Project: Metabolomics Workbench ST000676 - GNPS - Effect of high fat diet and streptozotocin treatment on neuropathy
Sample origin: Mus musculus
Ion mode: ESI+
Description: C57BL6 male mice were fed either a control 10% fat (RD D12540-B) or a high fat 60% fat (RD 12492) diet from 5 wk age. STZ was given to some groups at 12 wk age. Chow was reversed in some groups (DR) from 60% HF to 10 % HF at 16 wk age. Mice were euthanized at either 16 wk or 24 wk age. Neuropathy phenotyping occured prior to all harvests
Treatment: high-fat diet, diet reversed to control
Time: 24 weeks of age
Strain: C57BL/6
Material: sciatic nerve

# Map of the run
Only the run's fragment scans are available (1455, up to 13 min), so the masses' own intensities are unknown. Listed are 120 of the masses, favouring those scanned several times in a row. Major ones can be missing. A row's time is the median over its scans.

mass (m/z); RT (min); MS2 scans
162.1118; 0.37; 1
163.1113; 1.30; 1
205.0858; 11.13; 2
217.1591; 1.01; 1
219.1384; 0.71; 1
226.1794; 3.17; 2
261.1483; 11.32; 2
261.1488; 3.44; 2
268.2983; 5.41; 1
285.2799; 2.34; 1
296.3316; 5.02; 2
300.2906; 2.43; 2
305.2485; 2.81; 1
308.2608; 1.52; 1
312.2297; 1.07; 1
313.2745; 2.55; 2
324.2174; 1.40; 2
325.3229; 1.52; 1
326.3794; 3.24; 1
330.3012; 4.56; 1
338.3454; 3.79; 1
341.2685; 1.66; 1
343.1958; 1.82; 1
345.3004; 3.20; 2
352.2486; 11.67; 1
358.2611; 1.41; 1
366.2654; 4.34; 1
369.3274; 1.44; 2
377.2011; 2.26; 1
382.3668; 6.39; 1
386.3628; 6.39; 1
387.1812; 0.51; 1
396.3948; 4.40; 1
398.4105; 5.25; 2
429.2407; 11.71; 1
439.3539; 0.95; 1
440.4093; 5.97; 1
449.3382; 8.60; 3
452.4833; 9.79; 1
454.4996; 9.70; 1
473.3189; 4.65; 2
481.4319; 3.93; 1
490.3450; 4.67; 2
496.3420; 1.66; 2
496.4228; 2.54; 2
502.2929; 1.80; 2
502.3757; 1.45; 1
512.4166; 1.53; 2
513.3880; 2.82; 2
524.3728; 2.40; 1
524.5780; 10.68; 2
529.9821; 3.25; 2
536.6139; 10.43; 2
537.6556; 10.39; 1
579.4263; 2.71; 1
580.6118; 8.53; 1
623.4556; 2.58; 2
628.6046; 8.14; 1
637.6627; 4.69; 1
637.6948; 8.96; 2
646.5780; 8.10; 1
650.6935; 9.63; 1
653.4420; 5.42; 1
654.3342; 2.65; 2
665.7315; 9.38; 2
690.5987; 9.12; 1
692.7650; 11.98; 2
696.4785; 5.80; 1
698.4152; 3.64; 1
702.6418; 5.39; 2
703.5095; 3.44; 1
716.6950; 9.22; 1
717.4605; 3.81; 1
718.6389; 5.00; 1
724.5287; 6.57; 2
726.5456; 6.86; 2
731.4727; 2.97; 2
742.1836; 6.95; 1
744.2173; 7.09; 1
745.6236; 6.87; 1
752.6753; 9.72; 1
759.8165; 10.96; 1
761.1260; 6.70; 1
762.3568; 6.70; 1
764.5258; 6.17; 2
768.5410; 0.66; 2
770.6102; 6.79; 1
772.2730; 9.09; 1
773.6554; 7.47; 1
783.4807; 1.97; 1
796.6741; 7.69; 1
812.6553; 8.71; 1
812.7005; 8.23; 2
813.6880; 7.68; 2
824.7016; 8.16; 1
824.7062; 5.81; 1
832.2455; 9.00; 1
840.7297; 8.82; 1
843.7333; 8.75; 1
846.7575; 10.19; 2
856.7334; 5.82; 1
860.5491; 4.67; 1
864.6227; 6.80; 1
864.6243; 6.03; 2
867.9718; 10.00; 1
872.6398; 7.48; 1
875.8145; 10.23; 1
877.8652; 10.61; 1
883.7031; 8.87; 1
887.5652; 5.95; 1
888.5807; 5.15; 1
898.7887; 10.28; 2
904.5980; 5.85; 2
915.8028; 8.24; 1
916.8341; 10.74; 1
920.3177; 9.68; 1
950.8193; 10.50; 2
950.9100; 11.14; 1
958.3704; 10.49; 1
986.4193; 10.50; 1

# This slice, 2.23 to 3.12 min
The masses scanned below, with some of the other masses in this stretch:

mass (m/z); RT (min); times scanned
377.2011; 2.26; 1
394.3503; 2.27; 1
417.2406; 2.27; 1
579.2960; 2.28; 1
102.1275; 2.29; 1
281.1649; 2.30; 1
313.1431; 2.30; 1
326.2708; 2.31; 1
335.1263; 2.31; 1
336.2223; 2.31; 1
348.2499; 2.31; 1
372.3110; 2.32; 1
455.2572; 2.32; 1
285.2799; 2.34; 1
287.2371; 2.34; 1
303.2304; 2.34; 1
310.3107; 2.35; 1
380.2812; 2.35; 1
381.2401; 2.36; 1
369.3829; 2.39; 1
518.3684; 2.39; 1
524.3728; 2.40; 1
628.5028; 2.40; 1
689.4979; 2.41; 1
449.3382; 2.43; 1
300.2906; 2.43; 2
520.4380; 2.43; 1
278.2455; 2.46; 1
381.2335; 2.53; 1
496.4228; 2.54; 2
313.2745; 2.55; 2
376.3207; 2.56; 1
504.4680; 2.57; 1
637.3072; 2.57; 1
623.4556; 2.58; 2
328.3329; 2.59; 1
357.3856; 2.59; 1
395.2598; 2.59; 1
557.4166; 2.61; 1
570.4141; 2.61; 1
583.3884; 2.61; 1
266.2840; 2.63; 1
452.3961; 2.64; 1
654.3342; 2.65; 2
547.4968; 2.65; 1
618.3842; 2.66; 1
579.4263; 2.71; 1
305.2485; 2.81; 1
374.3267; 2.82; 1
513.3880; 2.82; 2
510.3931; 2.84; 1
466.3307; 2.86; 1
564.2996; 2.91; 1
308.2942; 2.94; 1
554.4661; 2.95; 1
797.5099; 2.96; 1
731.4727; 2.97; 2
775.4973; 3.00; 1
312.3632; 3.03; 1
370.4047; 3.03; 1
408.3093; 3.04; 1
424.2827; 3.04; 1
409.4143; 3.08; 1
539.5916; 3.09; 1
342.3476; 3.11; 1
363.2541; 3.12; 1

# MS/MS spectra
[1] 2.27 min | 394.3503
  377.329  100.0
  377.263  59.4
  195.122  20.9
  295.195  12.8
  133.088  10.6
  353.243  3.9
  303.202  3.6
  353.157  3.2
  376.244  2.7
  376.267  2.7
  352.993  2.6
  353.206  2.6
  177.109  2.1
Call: Best ion formula, uncertain: C21H48NO5+. (p = 0.73). Class: Organooxygen compounds.
Assigned peaks:
195.122 = C8H19O5+
377.329 = C21H45O5+ loss of NH3
Ranked candidates for C21H44O5 [M+NH4]+:
2-[2-[2-(2-tridecoxyethoxy)ethoxy]ethoxy]ethanol, CCCCCCCCCCCCCOCCOCCOCCOCCO, p=46%
something else, p=54%

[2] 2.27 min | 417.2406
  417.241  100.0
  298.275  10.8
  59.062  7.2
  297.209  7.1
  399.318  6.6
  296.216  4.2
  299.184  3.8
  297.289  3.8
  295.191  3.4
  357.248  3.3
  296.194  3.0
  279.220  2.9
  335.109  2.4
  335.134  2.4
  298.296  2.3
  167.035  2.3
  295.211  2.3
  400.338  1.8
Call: Best ion formula, uncertain: C23H38KO4+. Another ion of the same compound would help confirm this.

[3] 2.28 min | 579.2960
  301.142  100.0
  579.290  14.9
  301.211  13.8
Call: Ion formula C32H44NaO8+; adduct and structure open. This scan alone may not settle the call. (p = 0.91)

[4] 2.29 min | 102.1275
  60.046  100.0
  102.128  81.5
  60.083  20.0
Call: Best ion formula, uncertain: C6H16N+.

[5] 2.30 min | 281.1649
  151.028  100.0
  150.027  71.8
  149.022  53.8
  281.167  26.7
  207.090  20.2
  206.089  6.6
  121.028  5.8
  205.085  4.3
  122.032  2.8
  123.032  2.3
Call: Best ion formula, uncertain: C16H23O4+. The selected precursor is its M+2 isotope peak.

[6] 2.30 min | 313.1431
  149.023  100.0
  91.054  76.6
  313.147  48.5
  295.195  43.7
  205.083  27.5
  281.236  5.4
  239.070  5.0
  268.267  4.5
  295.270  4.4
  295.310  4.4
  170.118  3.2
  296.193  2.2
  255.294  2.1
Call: Likely Benzyl butyl phthalate, CCCCOC(=O)c1ccccc1C(=O)OCc1ccccc1 or a close isomer (C19H20O4, [M+H]+). (p = 0.79). Class: Benzene and substituted derivatives. This scan alone may not settle the call.
Assigned peaks:
91.054 = C7H7+
149.023 = C8H5O3+
239.070 = C15H11O3+ loss of C4H10O
313.147 = C19H21O4+ precursor

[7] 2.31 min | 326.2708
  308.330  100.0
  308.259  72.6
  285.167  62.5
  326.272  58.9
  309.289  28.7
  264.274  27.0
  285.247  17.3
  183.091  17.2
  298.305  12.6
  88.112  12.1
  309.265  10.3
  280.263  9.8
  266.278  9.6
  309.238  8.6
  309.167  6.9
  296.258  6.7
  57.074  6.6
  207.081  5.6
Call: Best ion formula, uncertain: C19H36NO3+.

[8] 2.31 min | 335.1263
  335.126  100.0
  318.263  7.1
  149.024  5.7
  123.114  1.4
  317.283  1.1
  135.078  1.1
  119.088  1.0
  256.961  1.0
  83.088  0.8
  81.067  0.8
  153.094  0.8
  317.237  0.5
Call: Best ion formula, uncertain: C19H20NaO4+.

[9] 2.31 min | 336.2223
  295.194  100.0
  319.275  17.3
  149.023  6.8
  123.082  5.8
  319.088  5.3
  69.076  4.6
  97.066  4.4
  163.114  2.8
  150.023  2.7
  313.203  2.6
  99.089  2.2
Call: Candidate ion formulas, none certain: C16H34NO4S+, score 0.09.

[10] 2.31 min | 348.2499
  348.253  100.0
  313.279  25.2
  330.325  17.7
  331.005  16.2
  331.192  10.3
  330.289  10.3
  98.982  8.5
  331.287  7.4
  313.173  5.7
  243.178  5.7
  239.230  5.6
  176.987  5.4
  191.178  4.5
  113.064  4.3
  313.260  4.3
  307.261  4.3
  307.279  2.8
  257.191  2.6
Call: Best ion formula, uncertain: C19H35NNaO3+. Another ion of the same compound would help confirm this.

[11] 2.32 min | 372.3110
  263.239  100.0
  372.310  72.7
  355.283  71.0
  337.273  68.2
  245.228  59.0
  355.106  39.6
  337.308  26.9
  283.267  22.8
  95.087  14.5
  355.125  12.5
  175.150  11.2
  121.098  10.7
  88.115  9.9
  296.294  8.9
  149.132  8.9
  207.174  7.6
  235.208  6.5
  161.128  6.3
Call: Best ion formula, uncertain: C21H42NO4+. This spectrum alone may not be enough to confirm it. (p = 0.51).
Assigned peaks:
149.132 = C11H17+
263.239 = C18H31O+
296.294 = C19H38NO+ loss of C2H4O3
337.273 = C21H37O3+ loss of H2O + NH3
355.283 = C21H39O4+ loss of NH3
372.310 = C21H42NO4+ precursor

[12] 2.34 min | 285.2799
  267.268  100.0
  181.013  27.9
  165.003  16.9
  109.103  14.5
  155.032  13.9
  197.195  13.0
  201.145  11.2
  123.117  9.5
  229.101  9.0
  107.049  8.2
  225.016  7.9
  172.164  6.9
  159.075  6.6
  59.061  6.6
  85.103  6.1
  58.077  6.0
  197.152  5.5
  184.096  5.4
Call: Ion formula C18H37O2+; adduct and structure open. (p = 0.96).
Assigned peaks:
123.117 = C9H15+
267.268 = C18H35O+ loss of H2O
Ranked candidates for C18H36O2 [M+H]+:
3-hydroxyoctadecan-2-one, CCCCCCCCCCCCCCCC(O)C(C)=O, p=5%
1-[(2S,5R)-5-heptyloxolan-2-yl]heptan-1-ol, CCCCCCCC1CCC(C(O)CCCCCC)O1, p=4%
10-hydroxyoctadecan-9-one, CCCCCCCCC(=O)C(O)CCCCCCCC, p=4%
something else, p=87%

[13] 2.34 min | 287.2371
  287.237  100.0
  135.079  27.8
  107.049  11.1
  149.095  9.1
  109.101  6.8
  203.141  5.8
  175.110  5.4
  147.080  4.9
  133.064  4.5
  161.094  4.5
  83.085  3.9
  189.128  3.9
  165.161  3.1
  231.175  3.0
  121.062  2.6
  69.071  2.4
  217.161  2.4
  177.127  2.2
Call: Ion C20H31O+, likely [M+H]+ of C20H30O; structure open. (p = 0.87).
Assigned peaks:
69.071 = C5H9+
83.085 = C6H11+
107.049 = C7H7O+
109.101 = C8H13+
133.064 = C9H9O+
135.079 = C9H11O+
147.080 = C10H11O+
149.095 = C10H13O+
177.127 = C12H17O+
189.128 = C13H17O+ loss of C7H14
231.175 = C16H23O+ loss of C4H8
287.237 = C20H31O+ precursor

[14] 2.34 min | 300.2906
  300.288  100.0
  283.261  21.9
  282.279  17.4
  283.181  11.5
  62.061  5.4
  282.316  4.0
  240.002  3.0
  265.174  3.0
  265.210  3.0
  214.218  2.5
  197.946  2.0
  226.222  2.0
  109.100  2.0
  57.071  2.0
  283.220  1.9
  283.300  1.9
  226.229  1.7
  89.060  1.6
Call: [M+H]+ of C18H37NO2; a weak lead is Palmitoylethanolamide, CCCCCCCCCCCCCCCC(=O)NCCO or something close to it.

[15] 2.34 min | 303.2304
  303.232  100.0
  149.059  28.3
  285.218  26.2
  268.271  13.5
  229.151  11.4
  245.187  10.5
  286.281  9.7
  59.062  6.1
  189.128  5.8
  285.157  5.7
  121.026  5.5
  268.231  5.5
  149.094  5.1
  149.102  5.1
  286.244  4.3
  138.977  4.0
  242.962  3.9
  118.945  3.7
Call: Precursor loses H2O to 285.218.

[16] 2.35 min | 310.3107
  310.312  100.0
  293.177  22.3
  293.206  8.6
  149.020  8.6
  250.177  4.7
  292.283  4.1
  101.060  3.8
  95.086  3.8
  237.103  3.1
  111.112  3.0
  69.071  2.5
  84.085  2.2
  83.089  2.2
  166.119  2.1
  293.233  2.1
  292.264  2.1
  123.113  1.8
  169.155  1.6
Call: By mass alone: 95.086 C7H11+, 69.071 C5H9+.

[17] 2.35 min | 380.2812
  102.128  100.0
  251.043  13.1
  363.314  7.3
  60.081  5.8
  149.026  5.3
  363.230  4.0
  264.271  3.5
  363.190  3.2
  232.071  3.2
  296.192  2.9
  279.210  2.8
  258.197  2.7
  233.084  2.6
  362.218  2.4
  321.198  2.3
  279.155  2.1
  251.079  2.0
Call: By mass alone: 102.128 C6H16N+, 60.081 C3H10N+. Candidate ion formulas, none certain: C22H38NO4+, score 0.34.

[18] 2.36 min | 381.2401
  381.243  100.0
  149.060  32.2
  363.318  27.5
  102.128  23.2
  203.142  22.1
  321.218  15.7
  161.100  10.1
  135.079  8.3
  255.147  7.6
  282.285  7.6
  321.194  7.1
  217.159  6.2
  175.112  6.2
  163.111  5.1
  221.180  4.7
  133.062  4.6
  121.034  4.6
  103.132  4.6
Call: Precursor loses C2H4O2 to 321.218. By mass alone: 102.128 C6H16N+.

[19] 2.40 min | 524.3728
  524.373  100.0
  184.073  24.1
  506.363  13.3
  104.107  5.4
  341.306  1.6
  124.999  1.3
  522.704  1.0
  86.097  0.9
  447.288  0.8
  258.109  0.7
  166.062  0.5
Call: Lipid: LPC 18:0 (C26H54NO7P, [M+H]+).
Assigned peaks:
104.107 = C5H14NO+
124.999 = C2H6O4P+
184.073 = C5H15NO4P+
341.306 = C21H41O3+
506.363 = C26H53NO6P+ loss of H2O
524.373 = C26H55NO7P+ precursor

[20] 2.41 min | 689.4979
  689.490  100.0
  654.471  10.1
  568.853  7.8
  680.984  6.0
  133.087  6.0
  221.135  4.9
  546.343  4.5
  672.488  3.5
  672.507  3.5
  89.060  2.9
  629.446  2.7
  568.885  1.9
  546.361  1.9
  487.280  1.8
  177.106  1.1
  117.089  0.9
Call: By mass alone: 133.087 C6H13O3+, 89.060 C4H9O2+. Possible markers: 133.087 (polyethylene glycol unit), 89.060 (polyethylene glycol unit).

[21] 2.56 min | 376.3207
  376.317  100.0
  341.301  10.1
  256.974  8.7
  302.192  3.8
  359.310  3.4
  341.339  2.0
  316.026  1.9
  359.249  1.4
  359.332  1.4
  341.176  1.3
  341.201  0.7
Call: Ion formula C22H43NNaO2+; adduct and structure open. Another ion of the same compound would help confirm this.

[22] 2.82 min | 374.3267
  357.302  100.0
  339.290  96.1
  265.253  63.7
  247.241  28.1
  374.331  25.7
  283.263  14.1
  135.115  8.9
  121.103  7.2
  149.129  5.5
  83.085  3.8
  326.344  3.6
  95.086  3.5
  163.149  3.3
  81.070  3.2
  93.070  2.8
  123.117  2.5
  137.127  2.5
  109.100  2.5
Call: Lipid MG 18:1 (C21H40O4, [M+NH4]+); chains and positions are not fixed. (p = 0.91).
Assigned peaks:
247.241 = C18H31+
265.253 = C18H33O+
283.263 = C18H35O2+ loss of C3H9NO2
339.290 = C21H39O3+ loss of H2O + NH3
357.302 = C21H41O4+ loss of NH3

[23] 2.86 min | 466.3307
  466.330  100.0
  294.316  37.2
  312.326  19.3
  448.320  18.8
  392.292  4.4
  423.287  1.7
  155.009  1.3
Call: Ion C23H49NO6P+, likely [M+H]+ of C23H48NO6P; structure open. (p = 0.98). Class: Glycerophospholipids.
Assigned peaks:
294.316 = C20H40N+
312.326 = C20H42NO+
392.292 = C20H43NO4P+ loss of C3H6O2
423.287 = C21H44O6P+ loss of C2H5N
448.320 = C23H47NO5P+ loss of H2O
466.330 = C23H49NO6P+ precursor

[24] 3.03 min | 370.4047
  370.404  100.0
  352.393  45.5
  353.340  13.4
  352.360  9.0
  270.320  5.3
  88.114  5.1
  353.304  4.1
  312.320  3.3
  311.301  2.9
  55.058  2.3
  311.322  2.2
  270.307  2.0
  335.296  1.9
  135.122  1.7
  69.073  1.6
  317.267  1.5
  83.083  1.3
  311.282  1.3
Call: Ion C24H52NO+, likely [M+H]+ of C24H51NO; structure open. (p = 0.95).
Assigned peaks:
352.393 = C24H50N+ loss of H2O
370.404 = C24H52NO+ precursor

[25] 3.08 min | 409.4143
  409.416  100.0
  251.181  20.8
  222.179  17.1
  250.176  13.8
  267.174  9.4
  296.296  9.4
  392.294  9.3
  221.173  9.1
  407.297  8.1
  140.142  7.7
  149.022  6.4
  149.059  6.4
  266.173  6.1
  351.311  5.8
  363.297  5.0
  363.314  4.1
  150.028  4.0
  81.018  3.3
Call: By mass alone: 140.142 C9H18N+.

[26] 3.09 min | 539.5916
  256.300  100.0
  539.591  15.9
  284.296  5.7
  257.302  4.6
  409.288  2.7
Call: Candidate ion formulas, none certain: C35H75N2O+, score 0.28.

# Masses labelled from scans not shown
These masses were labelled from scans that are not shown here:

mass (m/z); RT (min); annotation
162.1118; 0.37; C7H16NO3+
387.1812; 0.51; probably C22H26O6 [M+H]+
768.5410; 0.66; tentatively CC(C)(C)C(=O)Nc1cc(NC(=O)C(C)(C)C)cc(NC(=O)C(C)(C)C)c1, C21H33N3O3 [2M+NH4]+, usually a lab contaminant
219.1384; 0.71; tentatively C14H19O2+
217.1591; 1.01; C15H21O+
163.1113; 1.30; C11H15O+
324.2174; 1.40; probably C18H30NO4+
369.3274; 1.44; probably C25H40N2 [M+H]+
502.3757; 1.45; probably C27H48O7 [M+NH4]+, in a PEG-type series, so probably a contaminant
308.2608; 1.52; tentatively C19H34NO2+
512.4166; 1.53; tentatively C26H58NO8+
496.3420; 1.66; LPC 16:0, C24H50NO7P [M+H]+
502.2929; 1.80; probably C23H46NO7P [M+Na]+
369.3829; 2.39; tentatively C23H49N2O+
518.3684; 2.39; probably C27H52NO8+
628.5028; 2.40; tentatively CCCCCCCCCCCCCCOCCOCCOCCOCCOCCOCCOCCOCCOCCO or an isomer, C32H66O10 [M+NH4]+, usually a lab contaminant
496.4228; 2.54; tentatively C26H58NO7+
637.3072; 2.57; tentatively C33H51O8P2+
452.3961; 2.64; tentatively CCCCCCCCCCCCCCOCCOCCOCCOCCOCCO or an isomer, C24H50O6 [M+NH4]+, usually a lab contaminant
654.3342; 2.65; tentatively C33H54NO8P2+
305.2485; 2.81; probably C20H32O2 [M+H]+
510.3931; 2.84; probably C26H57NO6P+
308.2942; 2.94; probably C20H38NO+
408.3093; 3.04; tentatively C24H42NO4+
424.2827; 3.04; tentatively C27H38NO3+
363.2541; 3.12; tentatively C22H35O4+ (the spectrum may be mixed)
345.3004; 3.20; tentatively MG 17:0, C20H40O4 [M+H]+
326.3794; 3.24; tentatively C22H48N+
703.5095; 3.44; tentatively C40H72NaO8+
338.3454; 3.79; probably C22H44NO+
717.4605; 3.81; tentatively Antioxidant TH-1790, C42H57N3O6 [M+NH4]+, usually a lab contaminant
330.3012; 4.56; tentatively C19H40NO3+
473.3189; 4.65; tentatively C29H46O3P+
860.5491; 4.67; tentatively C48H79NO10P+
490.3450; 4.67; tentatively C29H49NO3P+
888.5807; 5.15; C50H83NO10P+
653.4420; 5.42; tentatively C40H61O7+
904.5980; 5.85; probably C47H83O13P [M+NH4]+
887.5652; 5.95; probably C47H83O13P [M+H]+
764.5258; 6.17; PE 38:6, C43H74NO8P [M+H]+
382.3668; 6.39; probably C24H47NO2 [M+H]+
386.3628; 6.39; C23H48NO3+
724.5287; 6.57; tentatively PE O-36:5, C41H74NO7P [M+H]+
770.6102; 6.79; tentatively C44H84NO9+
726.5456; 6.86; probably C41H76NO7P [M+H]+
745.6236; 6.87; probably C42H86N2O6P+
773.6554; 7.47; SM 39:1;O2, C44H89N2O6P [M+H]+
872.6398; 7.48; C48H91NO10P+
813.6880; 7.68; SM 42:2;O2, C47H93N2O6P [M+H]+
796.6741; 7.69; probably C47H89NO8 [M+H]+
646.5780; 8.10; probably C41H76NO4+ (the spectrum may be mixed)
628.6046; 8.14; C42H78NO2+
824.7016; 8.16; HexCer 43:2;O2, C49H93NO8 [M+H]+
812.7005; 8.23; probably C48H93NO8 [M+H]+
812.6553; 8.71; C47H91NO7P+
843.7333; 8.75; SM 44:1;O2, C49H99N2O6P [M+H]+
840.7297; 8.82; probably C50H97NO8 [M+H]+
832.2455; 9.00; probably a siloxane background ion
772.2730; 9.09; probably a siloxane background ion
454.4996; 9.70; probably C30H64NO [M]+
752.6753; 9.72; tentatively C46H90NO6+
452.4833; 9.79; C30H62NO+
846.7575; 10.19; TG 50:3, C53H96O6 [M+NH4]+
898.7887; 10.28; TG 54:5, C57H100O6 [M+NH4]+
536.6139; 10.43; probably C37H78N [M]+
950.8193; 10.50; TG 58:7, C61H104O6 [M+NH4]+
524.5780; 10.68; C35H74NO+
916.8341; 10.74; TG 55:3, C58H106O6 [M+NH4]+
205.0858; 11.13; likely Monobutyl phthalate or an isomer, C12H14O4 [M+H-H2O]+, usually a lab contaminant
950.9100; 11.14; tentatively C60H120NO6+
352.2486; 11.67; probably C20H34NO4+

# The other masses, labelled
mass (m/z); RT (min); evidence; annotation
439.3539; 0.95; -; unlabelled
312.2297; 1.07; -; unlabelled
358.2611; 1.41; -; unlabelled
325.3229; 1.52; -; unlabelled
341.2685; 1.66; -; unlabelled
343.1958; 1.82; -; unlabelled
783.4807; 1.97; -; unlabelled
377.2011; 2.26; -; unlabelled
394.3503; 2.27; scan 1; tentatively C21H48NO5+
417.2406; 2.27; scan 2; tentatively C23H38KO4+
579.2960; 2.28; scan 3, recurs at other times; probably C32H44NaO8+ (perhaps background, or a peak's tail)
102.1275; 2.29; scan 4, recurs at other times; tentatively C6H16N+ (perhaps background, or a peak's tail)
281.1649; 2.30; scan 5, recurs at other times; perhaps an isotope peak of C16H23O4+ (perhaps background, or a peak's tail)
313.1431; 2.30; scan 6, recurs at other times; likely Benzyl butyl phthalate or an isomer, C19H20O4 [M+H]+, usually a lab contaminant (perhaps background, or a peak's tail)
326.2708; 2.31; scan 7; tentatively C19H36NO3+
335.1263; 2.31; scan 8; tentatively C19H20NaO4+
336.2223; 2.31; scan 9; unlabelled
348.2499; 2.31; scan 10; tentatively C19H35NNaO3+
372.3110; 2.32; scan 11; tentatively C21H42NO4+
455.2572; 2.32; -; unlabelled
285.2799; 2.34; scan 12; C18H37O2+
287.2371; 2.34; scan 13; probably C20H30O [M+H]+
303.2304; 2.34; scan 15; unlabelled
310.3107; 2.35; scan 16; unlabelled
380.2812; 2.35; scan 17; unlabelled
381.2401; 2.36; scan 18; unlabelled
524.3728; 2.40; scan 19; LPC 18:0, C26H54NO7P [M+H]+
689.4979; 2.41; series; probably a PEG-type polymer or detergent, one of a series 44.026 Da apart in neutral mass
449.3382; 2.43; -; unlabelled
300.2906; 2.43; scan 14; tentatively Palmitoylethanolamide or an isomer, C18H37NO2 [M+H]+
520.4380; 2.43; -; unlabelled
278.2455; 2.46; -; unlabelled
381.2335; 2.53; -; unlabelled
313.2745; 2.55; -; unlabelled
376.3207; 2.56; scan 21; probably C22H43NNaO2+
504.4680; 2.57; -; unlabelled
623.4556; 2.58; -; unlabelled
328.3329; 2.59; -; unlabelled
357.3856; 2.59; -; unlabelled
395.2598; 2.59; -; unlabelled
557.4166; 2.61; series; probably a PEG-type polymer or detergent, one of a series 44.026 Da apart in neutral mass
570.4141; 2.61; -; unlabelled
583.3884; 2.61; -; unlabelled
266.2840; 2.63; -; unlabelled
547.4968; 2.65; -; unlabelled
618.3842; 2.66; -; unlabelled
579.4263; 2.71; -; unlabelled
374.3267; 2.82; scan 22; MG 18:1, C21H40O4 [M+NH4]+
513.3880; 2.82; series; probably a PEG-type polymer or detergent, one of a series 44.026 Da apart in neutral mass
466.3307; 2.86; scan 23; probably C23H48NO6P [M+H]+
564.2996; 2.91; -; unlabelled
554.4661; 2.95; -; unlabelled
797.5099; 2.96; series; probably a PEG-type polymer or detergent, one of a series 44.026 Da apart in neutral mass
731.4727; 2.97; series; probably a PEG-type polymer or detergent, one of a series 44.026 Da apart in neutral mass
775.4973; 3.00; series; probably a PEG-type polymer or detergent, one of a series 44.026 Da apart in neutral mass
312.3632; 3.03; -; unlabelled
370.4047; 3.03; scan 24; probably C24H51NO [M+H]+
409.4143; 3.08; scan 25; unlabelled
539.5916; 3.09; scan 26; unlabelled
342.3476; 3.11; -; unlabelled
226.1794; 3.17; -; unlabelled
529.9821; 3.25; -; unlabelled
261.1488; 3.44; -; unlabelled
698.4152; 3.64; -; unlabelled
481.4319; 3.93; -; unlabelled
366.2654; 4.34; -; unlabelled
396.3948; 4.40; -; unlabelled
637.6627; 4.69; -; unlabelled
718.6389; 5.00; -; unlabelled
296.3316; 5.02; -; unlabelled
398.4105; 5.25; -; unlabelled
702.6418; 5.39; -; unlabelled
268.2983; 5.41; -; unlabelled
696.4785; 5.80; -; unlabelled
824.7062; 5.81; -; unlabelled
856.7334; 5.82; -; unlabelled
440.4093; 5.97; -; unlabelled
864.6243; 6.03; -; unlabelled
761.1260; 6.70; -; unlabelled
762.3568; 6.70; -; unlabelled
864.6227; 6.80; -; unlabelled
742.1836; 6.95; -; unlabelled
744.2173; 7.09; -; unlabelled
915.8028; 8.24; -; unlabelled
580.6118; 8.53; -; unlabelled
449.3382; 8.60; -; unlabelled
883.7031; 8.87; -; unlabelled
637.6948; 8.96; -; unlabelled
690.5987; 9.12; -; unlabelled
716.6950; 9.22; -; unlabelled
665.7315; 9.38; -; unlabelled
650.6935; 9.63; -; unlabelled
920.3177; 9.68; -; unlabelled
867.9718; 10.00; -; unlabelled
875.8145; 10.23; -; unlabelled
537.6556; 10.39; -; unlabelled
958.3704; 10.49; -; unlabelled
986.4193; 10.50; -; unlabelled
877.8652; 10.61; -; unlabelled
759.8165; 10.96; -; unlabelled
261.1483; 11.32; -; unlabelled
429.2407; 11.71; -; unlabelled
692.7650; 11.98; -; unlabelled